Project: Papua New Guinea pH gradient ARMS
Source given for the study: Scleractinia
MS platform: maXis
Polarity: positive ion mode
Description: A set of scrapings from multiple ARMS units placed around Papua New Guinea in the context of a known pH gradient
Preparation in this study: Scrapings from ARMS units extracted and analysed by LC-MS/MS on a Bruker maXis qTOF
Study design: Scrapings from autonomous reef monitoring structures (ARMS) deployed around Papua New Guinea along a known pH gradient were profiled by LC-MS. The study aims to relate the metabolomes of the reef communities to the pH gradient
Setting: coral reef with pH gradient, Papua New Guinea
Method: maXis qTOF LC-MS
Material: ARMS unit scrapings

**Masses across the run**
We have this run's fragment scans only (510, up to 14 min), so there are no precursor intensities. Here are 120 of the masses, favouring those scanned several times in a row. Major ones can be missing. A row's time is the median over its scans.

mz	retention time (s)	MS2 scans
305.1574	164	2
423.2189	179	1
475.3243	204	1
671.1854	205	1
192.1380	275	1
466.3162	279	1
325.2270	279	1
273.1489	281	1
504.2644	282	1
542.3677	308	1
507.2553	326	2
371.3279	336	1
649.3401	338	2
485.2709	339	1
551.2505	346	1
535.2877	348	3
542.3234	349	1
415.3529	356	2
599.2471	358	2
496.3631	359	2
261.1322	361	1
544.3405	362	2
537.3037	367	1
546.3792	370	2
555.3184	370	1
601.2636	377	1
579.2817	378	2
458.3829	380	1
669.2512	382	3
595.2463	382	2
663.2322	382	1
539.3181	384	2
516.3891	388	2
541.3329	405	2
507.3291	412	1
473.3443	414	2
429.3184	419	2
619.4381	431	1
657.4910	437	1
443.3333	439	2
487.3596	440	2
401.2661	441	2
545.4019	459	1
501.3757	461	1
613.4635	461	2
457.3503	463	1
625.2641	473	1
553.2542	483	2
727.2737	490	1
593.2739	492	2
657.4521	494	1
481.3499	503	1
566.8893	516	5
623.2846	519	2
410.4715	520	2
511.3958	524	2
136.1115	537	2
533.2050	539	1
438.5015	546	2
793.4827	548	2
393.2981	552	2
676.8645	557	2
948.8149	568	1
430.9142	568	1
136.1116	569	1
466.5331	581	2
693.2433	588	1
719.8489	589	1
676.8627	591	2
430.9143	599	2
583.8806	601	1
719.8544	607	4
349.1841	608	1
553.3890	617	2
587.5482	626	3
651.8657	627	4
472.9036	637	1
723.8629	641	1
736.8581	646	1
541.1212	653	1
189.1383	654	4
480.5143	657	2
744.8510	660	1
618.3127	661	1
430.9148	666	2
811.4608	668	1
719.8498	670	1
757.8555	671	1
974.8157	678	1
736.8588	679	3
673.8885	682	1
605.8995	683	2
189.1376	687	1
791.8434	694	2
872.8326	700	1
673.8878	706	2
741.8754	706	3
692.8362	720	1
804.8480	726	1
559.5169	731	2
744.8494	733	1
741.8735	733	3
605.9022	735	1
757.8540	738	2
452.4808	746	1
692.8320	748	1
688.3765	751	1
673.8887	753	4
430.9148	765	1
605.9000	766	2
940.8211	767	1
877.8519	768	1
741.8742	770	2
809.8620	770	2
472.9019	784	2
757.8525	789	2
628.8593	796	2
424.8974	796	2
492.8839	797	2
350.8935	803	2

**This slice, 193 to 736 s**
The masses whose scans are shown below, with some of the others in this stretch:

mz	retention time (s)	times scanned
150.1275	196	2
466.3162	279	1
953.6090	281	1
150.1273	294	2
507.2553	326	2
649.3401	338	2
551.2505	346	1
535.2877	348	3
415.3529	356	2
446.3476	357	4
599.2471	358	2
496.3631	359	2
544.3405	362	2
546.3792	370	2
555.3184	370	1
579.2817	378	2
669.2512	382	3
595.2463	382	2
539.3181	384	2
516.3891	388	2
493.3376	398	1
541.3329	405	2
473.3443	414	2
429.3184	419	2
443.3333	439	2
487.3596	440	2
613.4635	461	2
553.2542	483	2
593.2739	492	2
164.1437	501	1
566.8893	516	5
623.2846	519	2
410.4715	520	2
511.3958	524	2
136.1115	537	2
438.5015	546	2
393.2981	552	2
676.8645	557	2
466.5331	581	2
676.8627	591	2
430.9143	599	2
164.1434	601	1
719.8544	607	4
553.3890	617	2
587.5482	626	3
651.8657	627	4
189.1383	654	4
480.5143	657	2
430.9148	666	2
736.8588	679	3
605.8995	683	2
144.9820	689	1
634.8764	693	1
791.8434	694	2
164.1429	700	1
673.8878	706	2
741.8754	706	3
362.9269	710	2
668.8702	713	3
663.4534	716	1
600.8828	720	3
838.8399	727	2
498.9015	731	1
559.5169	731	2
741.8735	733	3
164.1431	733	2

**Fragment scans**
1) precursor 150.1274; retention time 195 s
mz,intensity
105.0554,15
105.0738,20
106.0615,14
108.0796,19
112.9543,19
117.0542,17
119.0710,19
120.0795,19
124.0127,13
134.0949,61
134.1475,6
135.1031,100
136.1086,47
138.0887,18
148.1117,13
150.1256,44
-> The ion is C10H16N+.
Annotated peaks:
  108.0796: C7H10N+ (loss of C3H6)
  120.0795: C8H10N+ (loss of C2H6)
  134.0949: C9H12N+ (loss of CH4)
  150.1256: C10H16N+ precursor

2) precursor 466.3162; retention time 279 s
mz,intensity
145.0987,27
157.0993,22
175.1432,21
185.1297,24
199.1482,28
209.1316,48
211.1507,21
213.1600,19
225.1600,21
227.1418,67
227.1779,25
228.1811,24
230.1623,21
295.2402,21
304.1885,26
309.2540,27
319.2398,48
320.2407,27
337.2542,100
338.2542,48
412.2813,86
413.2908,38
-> [M+H]+ of C26H43NO6, probably glycocholic acid, CC(CCC(=O)NCC(=O)O)C1CCC2C3C(O)CC4CC(O)CCC4(C)C3CC(O)C12C.
Annotated peaks:
  157.0993: C12H13+
  185.1297: C14H17+
  199.1482: C15H19+
  209.1316: C16H17+
  227.1418: C16H19O+
  227.1779: C17H23+
  304.1885: C18H26NO3+
  309.2540: C23H33+
  319.2398: C24H31+
  320.2407: C16H34NO5+
  338.2542: C16H36NO6+
  412.2813: C26H38NO3+ (loss of 3 H2O)
  413.2908: C23H41O6+ (loss of C3H3N)
Possible structures for C26H43NO6 [M+H]+ (probability):
  glycocholic acid, CC(CCC(=O)NCC(=O)O)C1CCC2C3C(O)CC4CC(O)CCC4(C)C3CC(O)C12C (85%)
  something else (15%)

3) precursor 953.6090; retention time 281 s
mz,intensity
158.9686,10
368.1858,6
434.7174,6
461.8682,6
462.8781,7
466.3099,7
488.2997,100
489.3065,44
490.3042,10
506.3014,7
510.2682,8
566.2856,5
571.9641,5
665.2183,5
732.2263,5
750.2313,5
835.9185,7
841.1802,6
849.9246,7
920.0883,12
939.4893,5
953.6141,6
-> Elutes with scan 2, and together they fit one molecule, C26H43NO6, as [M+H]+ there and [2M+Na]+ here. That would make the ion C52H86N2NaO12+.

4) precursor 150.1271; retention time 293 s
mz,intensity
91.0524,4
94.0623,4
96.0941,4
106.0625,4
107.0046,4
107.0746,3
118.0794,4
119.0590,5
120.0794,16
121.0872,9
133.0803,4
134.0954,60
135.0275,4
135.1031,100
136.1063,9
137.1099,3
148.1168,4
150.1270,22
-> The ion is C10H16N+.
Annotated peaks:
  91.0524: C7H7+ (loss of C3H9N)
  120.0794: C8H10N+ (loss of C2H6)
  134.0954: C9H12N+ (loss of CH4)
  150.1270: C10H16N+ precursor

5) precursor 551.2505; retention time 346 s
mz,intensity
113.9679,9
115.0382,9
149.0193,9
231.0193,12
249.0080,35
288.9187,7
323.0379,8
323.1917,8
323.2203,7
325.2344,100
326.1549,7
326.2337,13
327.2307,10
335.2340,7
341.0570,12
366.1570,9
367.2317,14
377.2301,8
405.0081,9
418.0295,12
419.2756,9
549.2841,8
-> Probably SQMG 14:0, C23H44O11S, as [M+Na]+.
Annotated peaks:
  115.0382: C5H7O3+
  249.0080: C8H9O7S+
  323.0379: C9H16NaO9S+

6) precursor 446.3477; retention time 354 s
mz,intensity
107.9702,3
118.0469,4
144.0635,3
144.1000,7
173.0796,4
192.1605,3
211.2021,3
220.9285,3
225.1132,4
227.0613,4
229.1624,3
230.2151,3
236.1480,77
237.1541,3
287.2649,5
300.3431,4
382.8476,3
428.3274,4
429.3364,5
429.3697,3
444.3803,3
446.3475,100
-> Best ion formula, uncertain: C24H48NO6+.
Annotated peaks:
  144.0635: C6H10NO3+
  144.1000: C7H14NO2+
  173.0796: C8H13O4+
  192.1605: C9H22NO3+
  225.1132: C12H17O4+
  236.1480: C10H22NO5+
  446.3475: C24H48NO6+ precursor

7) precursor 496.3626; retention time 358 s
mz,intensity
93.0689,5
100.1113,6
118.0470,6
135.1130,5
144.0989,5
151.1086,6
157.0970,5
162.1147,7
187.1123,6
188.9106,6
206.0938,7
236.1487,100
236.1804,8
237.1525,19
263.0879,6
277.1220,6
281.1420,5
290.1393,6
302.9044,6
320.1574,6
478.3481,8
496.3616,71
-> Best ion formula, uncertain: C28H50NO6+.
Annotated peaks:
  93.0689: C7H9+
  100.1113: C6H14N+
  187.1123: C13H15O+
  236.1487: C10H22NO5+
  263.0879: C14H15O5+
  478.3481: C28H48NO5+ (loss of H2O)
  496.3616: C28H50NO6+ precursor

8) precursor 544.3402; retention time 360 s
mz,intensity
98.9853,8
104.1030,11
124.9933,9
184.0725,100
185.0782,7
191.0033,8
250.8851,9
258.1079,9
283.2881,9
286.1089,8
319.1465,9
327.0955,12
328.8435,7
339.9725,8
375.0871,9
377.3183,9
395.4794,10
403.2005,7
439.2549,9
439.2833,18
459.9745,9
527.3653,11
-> The ion is C28H51NO7P+. Likely class: Glycerophospholipids.
Annotated peaks:
  98.9853: H4O4P+
  184.0725: C5H15NO4P+
  258.1079: C8H21NO6P+
  286.1089: C16H16NO4+
  377.3183: C21H46O3P+

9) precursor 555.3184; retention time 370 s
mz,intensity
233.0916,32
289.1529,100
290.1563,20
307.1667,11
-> The ion is C24H54NaO8P2+.

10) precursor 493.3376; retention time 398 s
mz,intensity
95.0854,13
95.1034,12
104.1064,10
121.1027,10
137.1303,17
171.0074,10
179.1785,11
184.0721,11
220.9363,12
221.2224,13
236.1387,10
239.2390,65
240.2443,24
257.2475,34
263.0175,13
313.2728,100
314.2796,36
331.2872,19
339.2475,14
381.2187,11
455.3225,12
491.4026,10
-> Tentatively the lipid MGMG 16:0 (C25H48O9, [M+H]+).
Annotated peaks:
  95.0854: C7H11+
  121.1027: C9H13+
  137.1303: C10H17+
  179.1785: C13H23+
  239.2390: C16H31O+
  257.2475: C16H33O2+
  313.2728: C19H37O3+
  331.2872: C19H39O4+
  455.3225: C22H47O9+ (loss of C3H2)

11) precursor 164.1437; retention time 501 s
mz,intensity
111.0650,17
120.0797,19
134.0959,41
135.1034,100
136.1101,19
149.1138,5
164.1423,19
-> Likely formula C11H17N ([M+H]+, ion C11H18N+).
Annotated peaks:
  120.0797: C8H10N+ (loss of C3H8)
  134.0959: C9H12N+ (loss of C2H6)
  136.1101: C9H14N+ (loss of C2H4)
  164.1423: C11H18N+ precursor

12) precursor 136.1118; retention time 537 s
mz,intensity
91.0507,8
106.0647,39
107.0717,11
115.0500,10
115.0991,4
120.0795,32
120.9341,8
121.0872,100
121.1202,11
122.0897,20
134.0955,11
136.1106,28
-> The ion is C9H14N+. Likely class: Pyridines and derivatives.
Annotated peaks:
  106.0647: C7H8N+ (loss of C2H6)
  120.0795: C8H10N+ (loss of CH4)
  136.1106: C9H14N+ precursor

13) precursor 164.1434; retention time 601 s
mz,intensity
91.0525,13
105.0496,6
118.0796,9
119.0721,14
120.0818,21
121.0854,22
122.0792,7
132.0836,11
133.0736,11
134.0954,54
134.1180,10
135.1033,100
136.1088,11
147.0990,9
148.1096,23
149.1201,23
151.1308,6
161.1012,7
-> Likely formula C11H17N ([M+H]+, ion C11H18N+).
Annotated peaks:
  91.0525: C7H7+ (loss of C4H11N)
  120.0818: C8H10N+ (loss of C3H8)
  134.0954: C9H12N+ (loss of C2H6)

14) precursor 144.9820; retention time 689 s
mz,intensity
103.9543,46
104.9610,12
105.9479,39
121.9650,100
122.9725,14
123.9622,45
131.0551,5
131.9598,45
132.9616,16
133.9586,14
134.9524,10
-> Likely inorganic or metal-containing ion.

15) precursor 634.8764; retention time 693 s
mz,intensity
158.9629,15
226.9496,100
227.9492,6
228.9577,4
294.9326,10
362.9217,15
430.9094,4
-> Likely salt cluster ion.

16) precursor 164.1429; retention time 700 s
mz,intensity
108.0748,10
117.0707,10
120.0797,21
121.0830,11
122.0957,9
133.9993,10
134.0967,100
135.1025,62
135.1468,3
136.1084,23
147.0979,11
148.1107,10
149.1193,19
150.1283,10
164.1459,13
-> Likely formula C11H17N ([M+H]+, ion C11H18N+). A better scan would help confirm this.
Annotated peaks:
  120.0797: C8H10N+ (loss of C3H8)
  122.0957: C8H12N+ (loss of C3H6)
  134.0967: C9H12N+ (loss of C2H6)
  148.1107: C10H14N+ (loss of CH4)
  150.1283: C10H16N+ (loss of CH2)

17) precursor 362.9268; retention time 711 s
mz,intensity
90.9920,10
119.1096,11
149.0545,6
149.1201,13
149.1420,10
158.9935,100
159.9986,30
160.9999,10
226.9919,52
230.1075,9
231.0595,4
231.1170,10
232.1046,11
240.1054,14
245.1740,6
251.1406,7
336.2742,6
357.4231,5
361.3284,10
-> Likely salt cluster ion. A better scan would help confirm this.

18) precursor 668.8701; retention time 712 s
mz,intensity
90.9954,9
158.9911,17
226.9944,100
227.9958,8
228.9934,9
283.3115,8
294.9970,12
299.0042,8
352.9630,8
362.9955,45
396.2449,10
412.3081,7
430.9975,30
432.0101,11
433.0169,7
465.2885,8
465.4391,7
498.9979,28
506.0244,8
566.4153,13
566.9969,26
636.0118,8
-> Likely inorganic or metal-containing ion. A better scan would help confirm this.

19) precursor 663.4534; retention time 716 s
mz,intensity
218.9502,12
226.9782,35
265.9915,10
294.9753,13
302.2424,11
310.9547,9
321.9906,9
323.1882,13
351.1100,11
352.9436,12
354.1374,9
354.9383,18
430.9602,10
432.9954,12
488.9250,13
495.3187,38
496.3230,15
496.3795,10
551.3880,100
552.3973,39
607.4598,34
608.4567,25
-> The ion is C42H64O4P+. A better scan would help confirm this.

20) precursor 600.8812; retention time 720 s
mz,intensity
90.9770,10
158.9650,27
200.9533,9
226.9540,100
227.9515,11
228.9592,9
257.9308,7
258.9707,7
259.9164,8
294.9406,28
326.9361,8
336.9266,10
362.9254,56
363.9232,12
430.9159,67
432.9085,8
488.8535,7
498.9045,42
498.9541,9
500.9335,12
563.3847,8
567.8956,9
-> Likely inorganic or metal-containing ion.

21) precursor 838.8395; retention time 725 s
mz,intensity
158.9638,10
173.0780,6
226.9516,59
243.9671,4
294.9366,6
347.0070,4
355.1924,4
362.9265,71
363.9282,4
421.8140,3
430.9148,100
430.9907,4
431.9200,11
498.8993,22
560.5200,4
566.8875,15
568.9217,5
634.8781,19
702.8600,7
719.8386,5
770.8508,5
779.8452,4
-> Likely salt cluster ion.

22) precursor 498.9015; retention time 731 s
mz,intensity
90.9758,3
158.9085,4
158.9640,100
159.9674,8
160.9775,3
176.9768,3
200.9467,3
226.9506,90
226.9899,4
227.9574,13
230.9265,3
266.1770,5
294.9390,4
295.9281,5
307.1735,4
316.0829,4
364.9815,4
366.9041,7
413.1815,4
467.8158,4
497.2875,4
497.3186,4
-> Likely salt cluster ion.

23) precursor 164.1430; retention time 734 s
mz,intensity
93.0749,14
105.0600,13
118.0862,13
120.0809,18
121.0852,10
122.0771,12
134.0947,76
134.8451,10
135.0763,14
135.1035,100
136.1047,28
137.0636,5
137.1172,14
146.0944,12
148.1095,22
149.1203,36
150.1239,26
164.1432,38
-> Likely formula C11H17N ([M+H]+, ion C11H18N+). A better scan would help confirm this.
Annotated peaks:
  120.0809: C8H10N+ (loss of C3H8)
  134.0947: C9H12N+ (loss of C2H6)
  164.1432: C11H18N+ precursor

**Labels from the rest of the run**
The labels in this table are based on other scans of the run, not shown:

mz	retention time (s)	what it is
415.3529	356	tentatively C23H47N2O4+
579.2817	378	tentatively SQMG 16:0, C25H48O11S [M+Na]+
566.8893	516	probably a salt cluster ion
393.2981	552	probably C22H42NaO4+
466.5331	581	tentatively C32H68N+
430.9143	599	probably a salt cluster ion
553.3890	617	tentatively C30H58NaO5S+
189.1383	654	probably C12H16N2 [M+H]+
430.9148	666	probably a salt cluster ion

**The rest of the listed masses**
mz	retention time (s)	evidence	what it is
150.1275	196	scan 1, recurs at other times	C10H16N+ (perhaps background, or a peak's tail)
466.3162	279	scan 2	likely glycocholic acid, C26H43NO6 [M+H]+
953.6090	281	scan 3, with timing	probably [2M+Na]+ of the molecule that gives 466.3162 (likely glycocholic acid)
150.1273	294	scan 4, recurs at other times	C10H16N+ (perhaps background, or a peak's tail)
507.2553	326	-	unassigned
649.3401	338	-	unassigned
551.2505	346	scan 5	likely SQMG 14:0, C23H44O11S [M+Na]+
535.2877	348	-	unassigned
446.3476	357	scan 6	tentatively C24H48NO6+
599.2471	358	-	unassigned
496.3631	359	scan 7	tentatively C28H50NO6+
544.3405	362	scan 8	C28H51NO7P+
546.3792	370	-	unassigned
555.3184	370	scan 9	C24H54NaO8P2+
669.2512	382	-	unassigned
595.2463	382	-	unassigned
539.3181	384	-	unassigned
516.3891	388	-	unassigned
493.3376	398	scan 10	tentatively MGMG 16:0, C25H48O9 [M+H]+
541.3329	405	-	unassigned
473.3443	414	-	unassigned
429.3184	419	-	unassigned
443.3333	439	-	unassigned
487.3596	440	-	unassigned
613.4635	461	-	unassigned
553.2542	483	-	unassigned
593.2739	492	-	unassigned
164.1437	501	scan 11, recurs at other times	probably C11H17N [M+H]+ (perhaps background, or a peak's tail)
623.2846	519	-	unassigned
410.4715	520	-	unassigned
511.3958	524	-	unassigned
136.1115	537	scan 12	C9H14N+
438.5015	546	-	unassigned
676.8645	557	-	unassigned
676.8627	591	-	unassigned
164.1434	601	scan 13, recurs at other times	probably C11H17N [M+H]+ (perhaps background, or a peak's tail)
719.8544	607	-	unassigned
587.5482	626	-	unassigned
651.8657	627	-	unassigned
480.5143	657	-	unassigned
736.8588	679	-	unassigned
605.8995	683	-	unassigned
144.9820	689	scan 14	probably an inorganic or metal-containing ion
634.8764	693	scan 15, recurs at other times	probably a salt cluster ion (perhaps background, or a peak's tail)
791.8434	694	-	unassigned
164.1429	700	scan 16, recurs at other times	probably C11H17N [M+H]+ (perhaps background, or a peak's tail)
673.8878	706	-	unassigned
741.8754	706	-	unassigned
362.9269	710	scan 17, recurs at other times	probably a salt cluster ion (perhaps background, or a peak's tail)
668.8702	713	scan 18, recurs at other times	probably an inorganic or metal-containing ion (perhaps background, or a peak's tail)
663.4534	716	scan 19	probably C42H64O4P+
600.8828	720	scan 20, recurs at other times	probably an inorganic or metal-containing ion (perhaps background, or a peak's tail)
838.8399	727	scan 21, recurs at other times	probably a salt cluster ion (perhaps background, or a peak's tail)
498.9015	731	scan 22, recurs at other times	probably a salt cluster ion (perhaps background, or a peak's tail)
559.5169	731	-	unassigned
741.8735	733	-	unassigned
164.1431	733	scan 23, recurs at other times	probably C11H17N [M+H]+ (perhaps background, or a peak's tail)

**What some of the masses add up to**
- At 279 s, 2 masses probably come from one molecule, likely glycocholic acid (C26H43NO6): 466.3162 [M+H]+ and 953.6090 [2M+Na]+.